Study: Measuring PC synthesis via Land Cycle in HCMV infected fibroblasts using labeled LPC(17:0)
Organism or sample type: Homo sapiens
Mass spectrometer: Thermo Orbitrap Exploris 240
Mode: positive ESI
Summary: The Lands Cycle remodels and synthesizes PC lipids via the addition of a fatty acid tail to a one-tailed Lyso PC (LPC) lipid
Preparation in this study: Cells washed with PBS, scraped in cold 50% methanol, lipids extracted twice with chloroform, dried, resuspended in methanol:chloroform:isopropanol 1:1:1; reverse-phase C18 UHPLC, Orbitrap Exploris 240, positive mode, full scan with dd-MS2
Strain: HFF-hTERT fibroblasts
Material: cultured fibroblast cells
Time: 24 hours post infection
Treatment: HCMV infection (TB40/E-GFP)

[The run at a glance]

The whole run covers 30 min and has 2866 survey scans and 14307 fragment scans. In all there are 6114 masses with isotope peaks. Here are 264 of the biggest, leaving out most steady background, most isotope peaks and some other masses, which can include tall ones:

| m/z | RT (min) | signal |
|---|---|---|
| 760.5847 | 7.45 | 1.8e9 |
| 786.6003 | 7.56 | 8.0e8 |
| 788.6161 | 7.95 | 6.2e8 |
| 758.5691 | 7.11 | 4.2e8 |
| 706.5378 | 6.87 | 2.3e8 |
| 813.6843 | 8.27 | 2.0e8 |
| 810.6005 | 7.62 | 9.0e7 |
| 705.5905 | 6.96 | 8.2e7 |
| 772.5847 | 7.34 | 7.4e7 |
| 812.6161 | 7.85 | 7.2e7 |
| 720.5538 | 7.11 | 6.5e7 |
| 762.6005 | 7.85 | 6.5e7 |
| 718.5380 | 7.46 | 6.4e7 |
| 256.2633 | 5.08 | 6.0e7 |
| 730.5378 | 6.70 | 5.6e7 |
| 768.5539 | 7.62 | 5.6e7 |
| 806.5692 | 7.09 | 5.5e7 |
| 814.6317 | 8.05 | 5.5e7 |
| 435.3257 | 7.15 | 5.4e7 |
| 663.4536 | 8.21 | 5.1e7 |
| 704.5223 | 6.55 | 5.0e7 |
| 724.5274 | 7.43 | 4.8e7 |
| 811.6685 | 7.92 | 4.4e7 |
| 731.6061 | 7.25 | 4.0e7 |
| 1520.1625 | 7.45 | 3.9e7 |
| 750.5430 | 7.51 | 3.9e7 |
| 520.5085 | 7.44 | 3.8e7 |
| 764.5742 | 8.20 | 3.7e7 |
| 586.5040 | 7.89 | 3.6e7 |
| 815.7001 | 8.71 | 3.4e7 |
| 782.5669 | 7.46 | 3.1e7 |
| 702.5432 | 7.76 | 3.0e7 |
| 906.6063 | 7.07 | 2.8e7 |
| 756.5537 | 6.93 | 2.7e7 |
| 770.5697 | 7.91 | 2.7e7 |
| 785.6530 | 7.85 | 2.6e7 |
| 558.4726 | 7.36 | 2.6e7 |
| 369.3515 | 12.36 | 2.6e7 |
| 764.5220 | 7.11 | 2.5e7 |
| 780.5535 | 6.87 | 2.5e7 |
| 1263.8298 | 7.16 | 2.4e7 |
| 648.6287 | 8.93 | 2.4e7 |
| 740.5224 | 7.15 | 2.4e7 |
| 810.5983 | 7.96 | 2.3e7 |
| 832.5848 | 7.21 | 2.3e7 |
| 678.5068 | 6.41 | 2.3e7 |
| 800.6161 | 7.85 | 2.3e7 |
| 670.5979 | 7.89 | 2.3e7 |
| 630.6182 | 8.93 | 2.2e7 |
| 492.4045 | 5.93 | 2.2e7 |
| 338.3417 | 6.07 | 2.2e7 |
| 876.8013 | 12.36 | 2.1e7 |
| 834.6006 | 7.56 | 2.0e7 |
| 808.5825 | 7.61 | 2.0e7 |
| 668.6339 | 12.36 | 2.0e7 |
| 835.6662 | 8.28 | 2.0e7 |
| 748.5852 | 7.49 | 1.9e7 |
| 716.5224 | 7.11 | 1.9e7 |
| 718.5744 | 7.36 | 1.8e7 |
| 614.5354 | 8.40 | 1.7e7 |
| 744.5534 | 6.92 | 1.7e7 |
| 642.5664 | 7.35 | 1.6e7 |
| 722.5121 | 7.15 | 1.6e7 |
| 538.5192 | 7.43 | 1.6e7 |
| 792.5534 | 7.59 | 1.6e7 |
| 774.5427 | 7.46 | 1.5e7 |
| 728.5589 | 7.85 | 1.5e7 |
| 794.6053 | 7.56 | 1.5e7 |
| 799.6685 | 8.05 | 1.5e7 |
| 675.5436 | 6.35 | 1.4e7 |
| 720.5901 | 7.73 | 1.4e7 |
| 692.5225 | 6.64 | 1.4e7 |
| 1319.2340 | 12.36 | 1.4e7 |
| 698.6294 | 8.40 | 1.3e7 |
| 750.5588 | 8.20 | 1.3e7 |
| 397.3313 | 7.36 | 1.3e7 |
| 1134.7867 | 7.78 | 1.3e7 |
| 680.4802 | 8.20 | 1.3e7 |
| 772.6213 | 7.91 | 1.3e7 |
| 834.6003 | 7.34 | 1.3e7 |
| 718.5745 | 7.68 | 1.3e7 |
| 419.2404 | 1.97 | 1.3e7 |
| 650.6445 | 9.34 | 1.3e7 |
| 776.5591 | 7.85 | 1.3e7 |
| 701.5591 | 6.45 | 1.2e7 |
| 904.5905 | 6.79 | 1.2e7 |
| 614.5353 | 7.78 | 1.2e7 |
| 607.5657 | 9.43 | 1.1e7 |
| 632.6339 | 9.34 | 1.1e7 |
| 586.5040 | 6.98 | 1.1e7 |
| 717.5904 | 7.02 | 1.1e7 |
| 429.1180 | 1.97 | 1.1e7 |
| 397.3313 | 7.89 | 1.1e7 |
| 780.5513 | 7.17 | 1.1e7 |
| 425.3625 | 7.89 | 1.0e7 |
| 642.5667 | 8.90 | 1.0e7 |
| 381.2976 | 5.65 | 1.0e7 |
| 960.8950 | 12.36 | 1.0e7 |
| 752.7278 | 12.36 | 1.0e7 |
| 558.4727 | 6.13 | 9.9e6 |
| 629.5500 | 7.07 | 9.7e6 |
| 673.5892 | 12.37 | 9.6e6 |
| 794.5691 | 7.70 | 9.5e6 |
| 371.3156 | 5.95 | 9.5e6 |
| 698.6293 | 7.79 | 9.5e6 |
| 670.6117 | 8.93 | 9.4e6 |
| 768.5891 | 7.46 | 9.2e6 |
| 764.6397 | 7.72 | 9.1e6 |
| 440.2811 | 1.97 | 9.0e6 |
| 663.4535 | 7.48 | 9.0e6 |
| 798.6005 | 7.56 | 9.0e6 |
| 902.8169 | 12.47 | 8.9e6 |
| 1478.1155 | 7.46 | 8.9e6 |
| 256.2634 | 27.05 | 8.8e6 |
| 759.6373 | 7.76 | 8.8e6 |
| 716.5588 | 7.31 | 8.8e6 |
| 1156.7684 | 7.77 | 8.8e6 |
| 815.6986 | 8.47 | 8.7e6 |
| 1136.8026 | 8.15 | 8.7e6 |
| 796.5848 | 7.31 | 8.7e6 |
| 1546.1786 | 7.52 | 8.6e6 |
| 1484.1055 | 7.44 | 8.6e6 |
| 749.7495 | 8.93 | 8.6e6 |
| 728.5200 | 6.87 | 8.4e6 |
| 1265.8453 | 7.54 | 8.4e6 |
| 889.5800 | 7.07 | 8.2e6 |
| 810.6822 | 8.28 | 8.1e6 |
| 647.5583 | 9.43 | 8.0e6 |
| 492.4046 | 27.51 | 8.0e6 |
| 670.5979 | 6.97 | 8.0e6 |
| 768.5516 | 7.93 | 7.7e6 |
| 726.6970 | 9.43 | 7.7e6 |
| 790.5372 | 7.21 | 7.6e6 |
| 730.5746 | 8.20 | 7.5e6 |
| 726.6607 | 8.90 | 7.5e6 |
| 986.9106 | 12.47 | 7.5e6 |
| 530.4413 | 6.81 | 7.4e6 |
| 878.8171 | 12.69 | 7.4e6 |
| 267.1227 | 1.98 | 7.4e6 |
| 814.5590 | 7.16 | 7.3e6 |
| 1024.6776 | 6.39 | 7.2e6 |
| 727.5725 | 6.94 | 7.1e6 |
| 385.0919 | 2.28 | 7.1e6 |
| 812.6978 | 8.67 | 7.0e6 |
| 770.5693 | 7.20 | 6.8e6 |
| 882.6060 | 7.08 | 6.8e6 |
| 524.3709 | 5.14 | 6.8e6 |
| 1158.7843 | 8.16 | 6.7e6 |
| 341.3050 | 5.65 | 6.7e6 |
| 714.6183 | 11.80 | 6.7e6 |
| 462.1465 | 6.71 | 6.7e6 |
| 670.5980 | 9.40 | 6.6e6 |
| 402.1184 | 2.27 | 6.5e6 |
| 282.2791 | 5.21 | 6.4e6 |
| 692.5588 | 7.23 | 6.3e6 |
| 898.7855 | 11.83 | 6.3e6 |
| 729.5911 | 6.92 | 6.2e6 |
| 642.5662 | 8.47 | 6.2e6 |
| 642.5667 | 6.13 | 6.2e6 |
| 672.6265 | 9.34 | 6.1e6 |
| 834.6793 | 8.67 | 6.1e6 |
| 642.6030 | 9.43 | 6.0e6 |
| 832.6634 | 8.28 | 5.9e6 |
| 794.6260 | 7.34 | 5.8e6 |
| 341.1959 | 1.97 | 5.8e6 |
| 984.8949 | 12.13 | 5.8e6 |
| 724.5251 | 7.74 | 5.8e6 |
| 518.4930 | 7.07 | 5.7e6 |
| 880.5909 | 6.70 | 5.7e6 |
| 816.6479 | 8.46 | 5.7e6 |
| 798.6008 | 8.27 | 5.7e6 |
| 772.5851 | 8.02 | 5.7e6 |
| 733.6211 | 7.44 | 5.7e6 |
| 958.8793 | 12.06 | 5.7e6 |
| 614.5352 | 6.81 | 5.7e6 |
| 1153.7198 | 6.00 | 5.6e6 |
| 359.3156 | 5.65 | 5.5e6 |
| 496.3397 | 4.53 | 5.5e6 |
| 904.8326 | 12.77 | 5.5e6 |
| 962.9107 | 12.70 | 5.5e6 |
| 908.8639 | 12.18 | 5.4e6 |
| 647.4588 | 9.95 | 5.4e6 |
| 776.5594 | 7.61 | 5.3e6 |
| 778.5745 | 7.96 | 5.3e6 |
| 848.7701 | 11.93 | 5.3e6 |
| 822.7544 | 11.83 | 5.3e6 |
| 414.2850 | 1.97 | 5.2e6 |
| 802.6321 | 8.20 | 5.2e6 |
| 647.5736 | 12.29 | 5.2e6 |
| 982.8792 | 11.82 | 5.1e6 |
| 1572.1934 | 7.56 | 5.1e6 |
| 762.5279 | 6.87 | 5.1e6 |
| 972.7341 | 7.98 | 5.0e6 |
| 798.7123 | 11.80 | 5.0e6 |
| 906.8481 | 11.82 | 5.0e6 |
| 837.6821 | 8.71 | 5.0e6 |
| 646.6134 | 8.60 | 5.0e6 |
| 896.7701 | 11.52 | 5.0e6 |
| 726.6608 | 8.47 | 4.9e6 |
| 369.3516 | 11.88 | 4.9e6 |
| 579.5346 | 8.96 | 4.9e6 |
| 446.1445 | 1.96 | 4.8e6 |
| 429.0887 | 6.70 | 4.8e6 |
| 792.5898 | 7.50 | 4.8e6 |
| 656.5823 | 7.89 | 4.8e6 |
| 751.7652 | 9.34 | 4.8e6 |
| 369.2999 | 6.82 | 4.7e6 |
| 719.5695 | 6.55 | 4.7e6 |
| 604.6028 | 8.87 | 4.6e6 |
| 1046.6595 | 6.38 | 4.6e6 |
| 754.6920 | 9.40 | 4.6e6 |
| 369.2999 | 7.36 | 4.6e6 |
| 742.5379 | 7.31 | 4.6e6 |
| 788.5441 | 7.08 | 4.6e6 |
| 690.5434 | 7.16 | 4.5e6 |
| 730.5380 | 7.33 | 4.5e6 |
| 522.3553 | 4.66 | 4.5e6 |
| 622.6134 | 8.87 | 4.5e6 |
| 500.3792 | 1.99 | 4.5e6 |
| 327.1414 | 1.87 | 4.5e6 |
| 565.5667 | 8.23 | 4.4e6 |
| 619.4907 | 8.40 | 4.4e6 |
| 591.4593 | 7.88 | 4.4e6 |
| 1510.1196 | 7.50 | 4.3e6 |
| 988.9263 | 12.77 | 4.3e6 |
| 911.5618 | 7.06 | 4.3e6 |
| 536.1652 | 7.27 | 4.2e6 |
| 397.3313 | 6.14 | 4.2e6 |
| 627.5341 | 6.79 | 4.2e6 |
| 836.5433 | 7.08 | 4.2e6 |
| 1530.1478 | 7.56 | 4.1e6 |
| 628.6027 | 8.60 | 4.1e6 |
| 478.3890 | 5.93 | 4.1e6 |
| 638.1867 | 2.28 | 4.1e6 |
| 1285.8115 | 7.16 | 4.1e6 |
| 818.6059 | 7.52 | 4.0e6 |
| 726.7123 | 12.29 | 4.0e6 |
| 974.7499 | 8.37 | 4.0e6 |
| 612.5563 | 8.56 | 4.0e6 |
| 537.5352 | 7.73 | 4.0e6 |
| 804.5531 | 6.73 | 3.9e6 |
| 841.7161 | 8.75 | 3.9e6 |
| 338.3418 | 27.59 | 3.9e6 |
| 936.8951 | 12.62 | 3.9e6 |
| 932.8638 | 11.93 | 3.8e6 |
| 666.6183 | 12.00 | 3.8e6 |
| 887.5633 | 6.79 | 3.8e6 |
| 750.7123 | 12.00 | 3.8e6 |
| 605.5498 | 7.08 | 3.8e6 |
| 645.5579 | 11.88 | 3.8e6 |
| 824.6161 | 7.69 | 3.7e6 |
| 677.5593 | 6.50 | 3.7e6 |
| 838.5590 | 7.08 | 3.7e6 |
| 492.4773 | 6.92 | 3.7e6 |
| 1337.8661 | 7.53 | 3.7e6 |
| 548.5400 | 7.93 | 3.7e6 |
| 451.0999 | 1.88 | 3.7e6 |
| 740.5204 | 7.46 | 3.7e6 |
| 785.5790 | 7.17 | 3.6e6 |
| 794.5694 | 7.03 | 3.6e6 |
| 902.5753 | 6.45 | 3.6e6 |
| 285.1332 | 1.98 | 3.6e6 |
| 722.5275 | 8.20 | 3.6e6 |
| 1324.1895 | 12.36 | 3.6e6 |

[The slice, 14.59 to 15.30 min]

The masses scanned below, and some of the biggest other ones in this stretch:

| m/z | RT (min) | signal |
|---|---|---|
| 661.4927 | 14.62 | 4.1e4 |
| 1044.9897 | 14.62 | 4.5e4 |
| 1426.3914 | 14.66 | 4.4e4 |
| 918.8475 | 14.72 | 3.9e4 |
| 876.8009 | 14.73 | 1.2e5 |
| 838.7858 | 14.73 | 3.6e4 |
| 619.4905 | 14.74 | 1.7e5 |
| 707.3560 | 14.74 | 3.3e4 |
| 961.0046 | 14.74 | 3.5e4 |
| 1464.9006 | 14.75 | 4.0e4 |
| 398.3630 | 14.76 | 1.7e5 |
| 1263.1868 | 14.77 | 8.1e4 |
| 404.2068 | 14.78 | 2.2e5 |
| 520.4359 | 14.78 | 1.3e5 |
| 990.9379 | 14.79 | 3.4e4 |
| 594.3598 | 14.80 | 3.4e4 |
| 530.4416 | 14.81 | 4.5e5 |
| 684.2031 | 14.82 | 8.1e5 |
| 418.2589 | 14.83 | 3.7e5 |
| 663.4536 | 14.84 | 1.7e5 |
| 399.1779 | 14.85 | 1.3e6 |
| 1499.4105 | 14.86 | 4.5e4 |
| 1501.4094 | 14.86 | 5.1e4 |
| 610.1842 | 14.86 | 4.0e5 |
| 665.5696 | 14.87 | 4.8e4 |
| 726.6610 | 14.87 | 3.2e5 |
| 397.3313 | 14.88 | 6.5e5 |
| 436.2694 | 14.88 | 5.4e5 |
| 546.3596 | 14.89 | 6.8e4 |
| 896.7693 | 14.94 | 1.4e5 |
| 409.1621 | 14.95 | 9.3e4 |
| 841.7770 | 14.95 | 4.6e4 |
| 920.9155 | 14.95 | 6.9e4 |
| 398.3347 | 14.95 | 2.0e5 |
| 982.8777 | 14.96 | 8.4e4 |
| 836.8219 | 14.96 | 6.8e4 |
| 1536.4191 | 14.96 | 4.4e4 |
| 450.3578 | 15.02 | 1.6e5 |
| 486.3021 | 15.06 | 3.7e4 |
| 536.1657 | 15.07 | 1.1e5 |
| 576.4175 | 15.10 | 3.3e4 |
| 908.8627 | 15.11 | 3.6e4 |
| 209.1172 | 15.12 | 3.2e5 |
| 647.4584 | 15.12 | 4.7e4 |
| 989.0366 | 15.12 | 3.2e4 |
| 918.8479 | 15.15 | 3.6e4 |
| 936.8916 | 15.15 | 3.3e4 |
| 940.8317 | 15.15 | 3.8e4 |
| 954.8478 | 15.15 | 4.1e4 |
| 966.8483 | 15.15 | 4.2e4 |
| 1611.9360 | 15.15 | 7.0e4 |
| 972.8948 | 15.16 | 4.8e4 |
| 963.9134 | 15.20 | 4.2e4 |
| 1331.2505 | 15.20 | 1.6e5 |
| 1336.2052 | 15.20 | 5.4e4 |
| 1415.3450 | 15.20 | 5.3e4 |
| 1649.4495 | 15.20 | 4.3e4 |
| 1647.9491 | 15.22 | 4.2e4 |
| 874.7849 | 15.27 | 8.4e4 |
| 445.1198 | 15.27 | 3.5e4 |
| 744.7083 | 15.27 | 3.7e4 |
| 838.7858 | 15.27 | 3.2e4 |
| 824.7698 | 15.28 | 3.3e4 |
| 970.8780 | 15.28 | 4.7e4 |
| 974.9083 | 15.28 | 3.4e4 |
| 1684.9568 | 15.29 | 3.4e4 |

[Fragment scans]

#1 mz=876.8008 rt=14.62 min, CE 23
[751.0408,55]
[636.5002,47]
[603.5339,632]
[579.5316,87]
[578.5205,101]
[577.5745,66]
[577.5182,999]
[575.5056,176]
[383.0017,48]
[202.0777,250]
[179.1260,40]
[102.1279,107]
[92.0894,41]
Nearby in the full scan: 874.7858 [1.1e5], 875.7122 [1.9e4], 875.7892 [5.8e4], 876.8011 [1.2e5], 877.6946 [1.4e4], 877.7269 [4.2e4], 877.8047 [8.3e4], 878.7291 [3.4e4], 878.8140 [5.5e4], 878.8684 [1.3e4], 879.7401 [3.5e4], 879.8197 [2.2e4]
Ion formula C55H106NO6+; adduct and structure open. Confidence 1.00. Class: Glycerolipids.
Assigned peaks: 577.5182 C37H69O4+; 603.5339 C39H71O4+

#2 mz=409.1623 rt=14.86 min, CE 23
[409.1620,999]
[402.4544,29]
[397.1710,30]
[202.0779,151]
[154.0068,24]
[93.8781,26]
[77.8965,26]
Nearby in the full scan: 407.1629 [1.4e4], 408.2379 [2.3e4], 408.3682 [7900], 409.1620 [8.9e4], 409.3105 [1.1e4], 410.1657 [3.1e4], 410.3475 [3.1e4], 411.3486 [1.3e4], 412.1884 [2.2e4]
Best ion formula, uncertain: C22H26NaO6+. Another ion of the same compound would help confirm this. Confidence 0.71.

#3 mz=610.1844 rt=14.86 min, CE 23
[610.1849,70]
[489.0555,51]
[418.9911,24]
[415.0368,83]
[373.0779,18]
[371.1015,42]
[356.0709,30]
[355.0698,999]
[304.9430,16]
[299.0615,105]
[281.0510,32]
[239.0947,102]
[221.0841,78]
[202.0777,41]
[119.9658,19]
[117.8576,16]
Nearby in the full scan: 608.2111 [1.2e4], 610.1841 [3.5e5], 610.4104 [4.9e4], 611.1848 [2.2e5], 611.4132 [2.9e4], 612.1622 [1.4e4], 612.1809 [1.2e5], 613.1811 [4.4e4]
Likely siloxane background ion. Confidence 0.95.

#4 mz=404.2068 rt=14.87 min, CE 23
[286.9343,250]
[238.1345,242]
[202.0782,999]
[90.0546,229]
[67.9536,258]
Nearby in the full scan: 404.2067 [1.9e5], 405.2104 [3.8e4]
Best ion formula, uncertain: C22H30NO6+. Confidence 0.60.
Assigned peaks: 90.0546 C3H8NO2+; 238.1345 C17H18O+•
Chance of each structure for C22H26O6 [M+NH4]+: 0.14 Tofogliflozin, CCc1ccc(Cc2ccc3c(c2)C2(OC3)OC(CO)C(O)C(O)C2O)cc1; 0.86 none of these

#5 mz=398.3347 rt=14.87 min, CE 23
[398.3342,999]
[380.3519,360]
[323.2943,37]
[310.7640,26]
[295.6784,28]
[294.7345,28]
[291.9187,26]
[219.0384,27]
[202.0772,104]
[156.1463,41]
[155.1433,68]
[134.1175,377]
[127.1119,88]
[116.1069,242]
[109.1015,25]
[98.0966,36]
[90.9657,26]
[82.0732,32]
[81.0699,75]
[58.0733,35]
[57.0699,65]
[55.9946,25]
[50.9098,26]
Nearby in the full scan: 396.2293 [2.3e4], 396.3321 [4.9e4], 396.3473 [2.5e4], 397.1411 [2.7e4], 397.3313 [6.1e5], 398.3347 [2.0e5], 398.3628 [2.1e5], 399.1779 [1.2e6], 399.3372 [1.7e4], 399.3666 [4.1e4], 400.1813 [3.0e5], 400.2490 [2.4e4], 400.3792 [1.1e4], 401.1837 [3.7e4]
Ion formula C24H45O4+; adduct and structure open. What was isolated is the M+1 isotope of that ion. The spectrum may be mixed.

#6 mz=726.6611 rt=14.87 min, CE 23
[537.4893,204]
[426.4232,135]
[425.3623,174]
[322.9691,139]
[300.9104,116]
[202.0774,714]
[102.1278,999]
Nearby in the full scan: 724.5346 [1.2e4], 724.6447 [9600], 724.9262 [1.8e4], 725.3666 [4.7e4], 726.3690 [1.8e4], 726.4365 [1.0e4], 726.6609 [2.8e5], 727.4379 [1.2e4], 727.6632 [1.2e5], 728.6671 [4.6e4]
Ion formula C44H88NO6+; adduct and structure open.

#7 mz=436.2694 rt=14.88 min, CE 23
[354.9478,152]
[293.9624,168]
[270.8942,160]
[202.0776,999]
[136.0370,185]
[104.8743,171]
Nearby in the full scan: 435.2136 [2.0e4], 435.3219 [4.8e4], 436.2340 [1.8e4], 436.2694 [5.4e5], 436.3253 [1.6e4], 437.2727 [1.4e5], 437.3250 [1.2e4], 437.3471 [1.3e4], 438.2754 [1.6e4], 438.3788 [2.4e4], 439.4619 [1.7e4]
Best ion formula, uncertain: C24H38NO6+. Confidence 0.85.

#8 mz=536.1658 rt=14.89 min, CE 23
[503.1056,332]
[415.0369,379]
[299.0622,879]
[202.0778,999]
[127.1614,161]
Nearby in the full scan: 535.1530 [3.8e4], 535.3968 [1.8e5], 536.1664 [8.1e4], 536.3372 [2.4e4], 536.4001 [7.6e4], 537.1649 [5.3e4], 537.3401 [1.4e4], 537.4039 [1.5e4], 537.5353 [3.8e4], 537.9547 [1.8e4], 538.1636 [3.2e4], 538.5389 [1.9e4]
Likely siloxane background ion. Confidence 0.95. The spectrum may be mixed.

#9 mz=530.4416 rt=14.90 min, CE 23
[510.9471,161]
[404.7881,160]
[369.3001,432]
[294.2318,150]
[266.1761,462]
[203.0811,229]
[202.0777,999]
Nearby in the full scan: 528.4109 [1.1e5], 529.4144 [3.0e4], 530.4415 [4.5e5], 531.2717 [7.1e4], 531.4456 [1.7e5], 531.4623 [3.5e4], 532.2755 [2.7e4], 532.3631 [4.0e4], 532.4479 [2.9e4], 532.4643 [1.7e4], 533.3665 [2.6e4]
Likely formula C30H56O6 ([M+NH4]+, ion C30H60NO6+).

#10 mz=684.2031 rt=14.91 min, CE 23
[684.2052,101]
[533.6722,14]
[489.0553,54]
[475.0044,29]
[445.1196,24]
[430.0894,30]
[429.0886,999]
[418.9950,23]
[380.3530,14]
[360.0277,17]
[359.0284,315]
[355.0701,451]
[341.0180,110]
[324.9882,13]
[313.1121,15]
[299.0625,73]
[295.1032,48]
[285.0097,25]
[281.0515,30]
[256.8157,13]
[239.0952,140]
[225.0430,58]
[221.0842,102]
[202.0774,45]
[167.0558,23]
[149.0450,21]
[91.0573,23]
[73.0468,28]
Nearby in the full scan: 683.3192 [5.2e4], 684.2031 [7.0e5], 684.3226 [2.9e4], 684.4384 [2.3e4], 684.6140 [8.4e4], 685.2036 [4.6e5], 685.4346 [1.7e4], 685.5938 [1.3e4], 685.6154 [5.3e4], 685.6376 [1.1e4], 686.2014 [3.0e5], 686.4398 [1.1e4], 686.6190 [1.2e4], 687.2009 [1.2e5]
Likely siloxane background ion. Confidence 0.95.

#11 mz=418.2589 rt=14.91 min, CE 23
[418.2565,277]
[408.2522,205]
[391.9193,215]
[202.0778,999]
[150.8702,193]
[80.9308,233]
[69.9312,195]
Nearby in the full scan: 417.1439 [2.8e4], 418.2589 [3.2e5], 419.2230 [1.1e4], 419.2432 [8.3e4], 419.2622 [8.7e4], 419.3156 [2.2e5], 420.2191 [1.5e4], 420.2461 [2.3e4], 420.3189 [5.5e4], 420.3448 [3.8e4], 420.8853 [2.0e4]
Best ion formula, uncertain: C24H36NO5+.

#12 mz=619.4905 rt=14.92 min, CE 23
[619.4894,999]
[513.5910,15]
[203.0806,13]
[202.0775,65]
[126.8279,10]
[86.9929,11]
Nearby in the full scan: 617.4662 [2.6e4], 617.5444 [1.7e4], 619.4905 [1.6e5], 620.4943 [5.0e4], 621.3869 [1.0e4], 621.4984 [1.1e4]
Best ion formula, uncertain: C36H68NaO6+. Another ion of the same compound would help confirm this.

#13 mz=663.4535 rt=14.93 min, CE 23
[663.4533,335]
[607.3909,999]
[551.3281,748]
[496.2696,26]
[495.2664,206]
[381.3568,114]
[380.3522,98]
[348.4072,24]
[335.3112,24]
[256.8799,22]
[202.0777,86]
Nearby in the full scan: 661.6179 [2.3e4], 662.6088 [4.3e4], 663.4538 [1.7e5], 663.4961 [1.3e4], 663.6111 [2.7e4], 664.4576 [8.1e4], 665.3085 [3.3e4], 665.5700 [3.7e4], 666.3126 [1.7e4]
Likely Tris(2,4-di-tert-butylphenyl)phosphate, CC(C)(C)c1ccc(OP(=O)(Oc2ccc(C(C)(C)C)cc2C(C)(C)C)Oc2ccc(C(C)(C)C)cc2C(C)(C)C)c(C(C)(C)C)c1 (C42H63O4P, [M+H]+). Confidence 0.78. Class: Organic phosphoric acids and derivatives.
Assigned peaks: 495.2664 C30H40O4P+; 551.3281 C34H48O4P+; 607.3909 C38H56O4P+ (loss of C4H8); 663.4533 precursor
Chance of each structure for C42H63O4P [M+H]+: 0.78 Tris(2,4-di-tert-butylphenyl)phosphate, CC(C)(C)c1ccc(OP(=O)(Oc2ccc(C(C)(C)C)cc2C(C)(C)C)Oc2ccc(C(C)(C)C)cc2C(C)(C)C)c(C(C)(C)C)c1; 0.22 none of these

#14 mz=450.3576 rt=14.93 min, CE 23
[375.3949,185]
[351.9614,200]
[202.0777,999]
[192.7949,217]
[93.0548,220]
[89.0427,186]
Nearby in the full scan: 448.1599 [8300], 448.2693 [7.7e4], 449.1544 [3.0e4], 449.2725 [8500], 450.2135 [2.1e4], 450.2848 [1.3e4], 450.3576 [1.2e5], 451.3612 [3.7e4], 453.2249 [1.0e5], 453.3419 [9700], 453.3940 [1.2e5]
Best ion formula, uncertain: C27H48NO4+.

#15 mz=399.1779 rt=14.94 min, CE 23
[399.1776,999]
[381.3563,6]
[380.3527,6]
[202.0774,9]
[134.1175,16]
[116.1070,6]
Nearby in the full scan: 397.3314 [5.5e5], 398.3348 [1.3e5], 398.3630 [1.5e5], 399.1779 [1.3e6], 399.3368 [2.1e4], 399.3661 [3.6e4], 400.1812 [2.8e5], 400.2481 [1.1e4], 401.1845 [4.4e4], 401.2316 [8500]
Best ion formula, uncertain: C21H28NaO6+. Another ion of the same compound would help confirm this.

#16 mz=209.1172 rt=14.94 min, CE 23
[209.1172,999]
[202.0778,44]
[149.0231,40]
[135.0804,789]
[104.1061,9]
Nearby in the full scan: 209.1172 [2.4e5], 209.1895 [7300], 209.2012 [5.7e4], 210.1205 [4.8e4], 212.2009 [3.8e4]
Likely formula C12H16O3 ([M+H]+, ion C12H17O3+). Confidence 0.80.
Assigned peaks: 135.0804 C9H11O+ (loss of C3H6O2); 209.1172 precursor

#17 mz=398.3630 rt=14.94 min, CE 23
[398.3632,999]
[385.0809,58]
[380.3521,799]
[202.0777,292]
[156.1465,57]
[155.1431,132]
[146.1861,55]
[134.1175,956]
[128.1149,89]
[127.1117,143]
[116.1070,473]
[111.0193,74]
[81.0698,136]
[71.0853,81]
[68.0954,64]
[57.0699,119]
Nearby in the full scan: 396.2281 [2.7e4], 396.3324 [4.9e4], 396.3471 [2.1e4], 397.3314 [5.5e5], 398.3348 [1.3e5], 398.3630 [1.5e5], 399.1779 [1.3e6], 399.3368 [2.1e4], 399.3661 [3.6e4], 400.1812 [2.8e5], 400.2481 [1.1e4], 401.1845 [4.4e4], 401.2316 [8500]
A weak lead: FA 18:1 amide of diisopropanolamine, C24H47NO3, [M+H]+. Confidence 0.59.
Assigned peaks: 57.0699 C4H9+; 71.0853 C5H11+; 81.0698 C6H9+; 116.1070 C6H14NO+; 127.1117 C8H15O+; 134.1175 C6H16NO2+; 155.1431 C10H19O+; 380.3521 C24H46NO2+ (loss of H2O); 398.3632 precursor

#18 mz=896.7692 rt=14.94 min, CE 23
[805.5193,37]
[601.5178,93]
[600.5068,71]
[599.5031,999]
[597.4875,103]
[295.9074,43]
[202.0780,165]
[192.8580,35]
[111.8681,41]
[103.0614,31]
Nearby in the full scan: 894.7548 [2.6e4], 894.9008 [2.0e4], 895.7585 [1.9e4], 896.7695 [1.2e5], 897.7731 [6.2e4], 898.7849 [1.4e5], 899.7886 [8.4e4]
Best ion formula, uncertain: C55H103NNaO6+. Another ion of the same compound would help confirm this. Confidence 0.85.
Assigned peaks: 599.5031 C39H67O4+

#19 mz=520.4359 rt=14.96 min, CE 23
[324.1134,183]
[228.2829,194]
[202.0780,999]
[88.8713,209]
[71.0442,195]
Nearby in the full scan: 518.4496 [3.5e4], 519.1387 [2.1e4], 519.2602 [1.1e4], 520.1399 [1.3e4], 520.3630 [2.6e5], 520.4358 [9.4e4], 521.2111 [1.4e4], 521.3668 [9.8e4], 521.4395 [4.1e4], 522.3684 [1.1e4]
Best ion formula, uncertain: C32H58NO4+. The spectrum may be mixed.

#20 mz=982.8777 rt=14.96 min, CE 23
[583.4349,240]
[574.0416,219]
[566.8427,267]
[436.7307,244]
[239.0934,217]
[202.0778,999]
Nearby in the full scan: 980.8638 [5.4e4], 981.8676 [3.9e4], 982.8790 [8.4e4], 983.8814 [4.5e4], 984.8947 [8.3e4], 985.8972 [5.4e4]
Best ion formula, uncertain: C63H116NO6+. This scan alone may not settle the call. Confidence 0.81.
Assigned peaks: 239.0934 C15H13NO2+•

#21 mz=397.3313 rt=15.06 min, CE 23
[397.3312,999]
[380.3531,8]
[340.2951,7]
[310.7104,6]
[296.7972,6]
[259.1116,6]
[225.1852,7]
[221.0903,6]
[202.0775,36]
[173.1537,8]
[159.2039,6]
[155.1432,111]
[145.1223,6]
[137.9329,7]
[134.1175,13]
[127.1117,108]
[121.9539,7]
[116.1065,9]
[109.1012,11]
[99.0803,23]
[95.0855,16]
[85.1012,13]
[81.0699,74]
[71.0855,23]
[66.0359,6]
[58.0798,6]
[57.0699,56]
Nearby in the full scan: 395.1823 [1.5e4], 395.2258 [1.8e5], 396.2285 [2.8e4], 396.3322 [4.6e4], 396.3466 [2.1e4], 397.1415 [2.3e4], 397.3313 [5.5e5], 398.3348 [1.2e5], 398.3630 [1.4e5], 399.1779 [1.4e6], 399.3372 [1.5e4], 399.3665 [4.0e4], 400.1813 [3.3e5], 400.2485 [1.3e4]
Ion formula C24H45O4+; adduct and structure open. Confidence 0.99.
Assigned peaks: 57.0699 C4H9+; 71.0855 C5H11+; 81.0699 C6H9+; 85.1012 C6H13+; 95.0855 C7H11+; 99.0803 C6H11O+; 109.1012 C8H13+; 127.1117 C8H15O+; 145.1223 C8H17O2+; 155.1432 C10H19O+; 173.1537 C10H21O2+; 225.1852 C14H25O2+; 397.3312 precursor
Chance of each structure for C24H46O5 [M+H-H2O]+: 0.18 [2-(hydroxymethyl)-2-(octanoyloxymethyl)butyl] decanoate, CCCCCCCCCC(=O)OCC(CC)(CO)COC(=O)CCCCCCC; 0.82 none of these

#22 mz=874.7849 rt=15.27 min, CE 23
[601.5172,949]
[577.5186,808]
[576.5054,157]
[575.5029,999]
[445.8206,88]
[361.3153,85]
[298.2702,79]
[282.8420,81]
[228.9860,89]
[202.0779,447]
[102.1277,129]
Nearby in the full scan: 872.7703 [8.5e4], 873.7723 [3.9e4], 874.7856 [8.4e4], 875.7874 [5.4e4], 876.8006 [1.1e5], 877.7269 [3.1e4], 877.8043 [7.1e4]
Ion formula C55H104NO6+; adduct and structure open. Confidence 1.00. Class: Glycerolipids.
Assigned peaks: 575.5029 C37H67O4+; 577.5186 C37H69O4+; 601.5172 C39H69O4+

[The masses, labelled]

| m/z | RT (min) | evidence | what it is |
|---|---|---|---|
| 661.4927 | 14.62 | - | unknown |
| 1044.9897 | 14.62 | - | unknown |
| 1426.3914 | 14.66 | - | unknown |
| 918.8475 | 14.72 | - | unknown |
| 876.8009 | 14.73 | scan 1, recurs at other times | C55H106NO6+ (perhaps background, or a peak's tail) |
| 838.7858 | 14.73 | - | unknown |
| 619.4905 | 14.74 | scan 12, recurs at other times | tentatively C36H68NaO6+ (perhaps background, or a peak's tail) |
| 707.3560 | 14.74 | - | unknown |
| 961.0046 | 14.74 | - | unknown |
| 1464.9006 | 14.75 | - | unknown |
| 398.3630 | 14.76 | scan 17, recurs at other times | tentatively FA 18:1 amide of diisopropanolamine, C24H47NO3 [M+H]+, usually a lab contaminant (perhaps background, or a peak's tail) |
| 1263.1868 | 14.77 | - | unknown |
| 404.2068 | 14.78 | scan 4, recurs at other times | tentatively C22H30NO6+ (perhaps background, or a peak's tail) |
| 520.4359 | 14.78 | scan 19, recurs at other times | tentatively C32H58NO4+ (the spectrum may be mixed) (perhaps background, or a peak's tail) |
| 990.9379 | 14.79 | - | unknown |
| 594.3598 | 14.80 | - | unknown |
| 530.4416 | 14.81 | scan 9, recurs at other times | probably C30H56O6 [M+NH4]+ (perhaps background, or a peak's tail) |
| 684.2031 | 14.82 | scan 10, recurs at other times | probably a siloxane background ion (perhaps background, or a peak's tail) |
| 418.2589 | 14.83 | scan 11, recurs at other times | tentatively C24H36NO5+ (perhaps background, or a peak's tail) |
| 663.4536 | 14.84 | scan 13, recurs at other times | likely Tris(2,4-di-tert-butylphenyl)phosphate, C42H63O4P [M+H]+, usually a lab contaminant (perhaps background, or a peak's tail) |
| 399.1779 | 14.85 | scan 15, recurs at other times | tentatively C21H28NaO6+ (perhaps background, or a peak's tail) |
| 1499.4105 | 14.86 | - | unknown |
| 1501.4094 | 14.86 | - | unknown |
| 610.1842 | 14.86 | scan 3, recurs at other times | probably a siloxane background ion (perhaps background, or a peak's tail) |
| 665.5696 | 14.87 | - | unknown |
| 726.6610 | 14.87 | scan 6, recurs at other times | probably C44H88NO6+ (perhaps background, or a peak's tail) |
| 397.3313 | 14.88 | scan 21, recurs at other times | C24H45O4+ (perhaps background, or a peak's tail) |
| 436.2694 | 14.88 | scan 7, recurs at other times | tentatively C24H38NO6+ (perhaps background, or a peak's tail) |
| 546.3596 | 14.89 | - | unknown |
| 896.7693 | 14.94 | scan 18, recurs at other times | tentatively C55H103NNaO6+ (perhaps background, or a peak's tail) |
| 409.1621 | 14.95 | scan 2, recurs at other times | tentatively C22H26NaO6+ (perhaps background, or a peak's tail) |
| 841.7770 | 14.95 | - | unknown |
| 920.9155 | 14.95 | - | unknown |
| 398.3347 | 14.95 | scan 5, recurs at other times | perhaps an isotope peak of C24H45O4+ (perhaps background, or a peak's tail) |
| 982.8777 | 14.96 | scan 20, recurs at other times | tentatively C63H116NO6+ (perhaps background, or a peak's tail) |
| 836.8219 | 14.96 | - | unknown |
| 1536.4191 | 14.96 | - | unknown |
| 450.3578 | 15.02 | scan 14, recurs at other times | tentatively C27H48NO4+ (perhaps background, or a peak's tail) |
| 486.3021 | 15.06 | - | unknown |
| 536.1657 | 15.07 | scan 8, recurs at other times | probably a siloxane background ion (perhaps background, or a peak's tail) |
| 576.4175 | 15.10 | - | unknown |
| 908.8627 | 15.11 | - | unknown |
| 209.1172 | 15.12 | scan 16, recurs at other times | probably C12H16O3 [M+H]+ (perhaps background, or a peak's tail) |
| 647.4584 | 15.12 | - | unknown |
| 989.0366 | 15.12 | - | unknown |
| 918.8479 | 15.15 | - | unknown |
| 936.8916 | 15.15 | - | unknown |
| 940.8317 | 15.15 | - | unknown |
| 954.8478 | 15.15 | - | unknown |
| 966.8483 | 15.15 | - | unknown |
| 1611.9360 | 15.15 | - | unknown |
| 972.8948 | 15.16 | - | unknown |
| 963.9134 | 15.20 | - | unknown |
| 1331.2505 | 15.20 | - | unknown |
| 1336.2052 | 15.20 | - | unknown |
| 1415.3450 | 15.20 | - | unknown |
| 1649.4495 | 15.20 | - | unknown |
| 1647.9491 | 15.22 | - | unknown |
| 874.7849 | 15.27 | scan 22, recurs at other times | C55H104NO6+ (perhaps background, or a peak's tail) |
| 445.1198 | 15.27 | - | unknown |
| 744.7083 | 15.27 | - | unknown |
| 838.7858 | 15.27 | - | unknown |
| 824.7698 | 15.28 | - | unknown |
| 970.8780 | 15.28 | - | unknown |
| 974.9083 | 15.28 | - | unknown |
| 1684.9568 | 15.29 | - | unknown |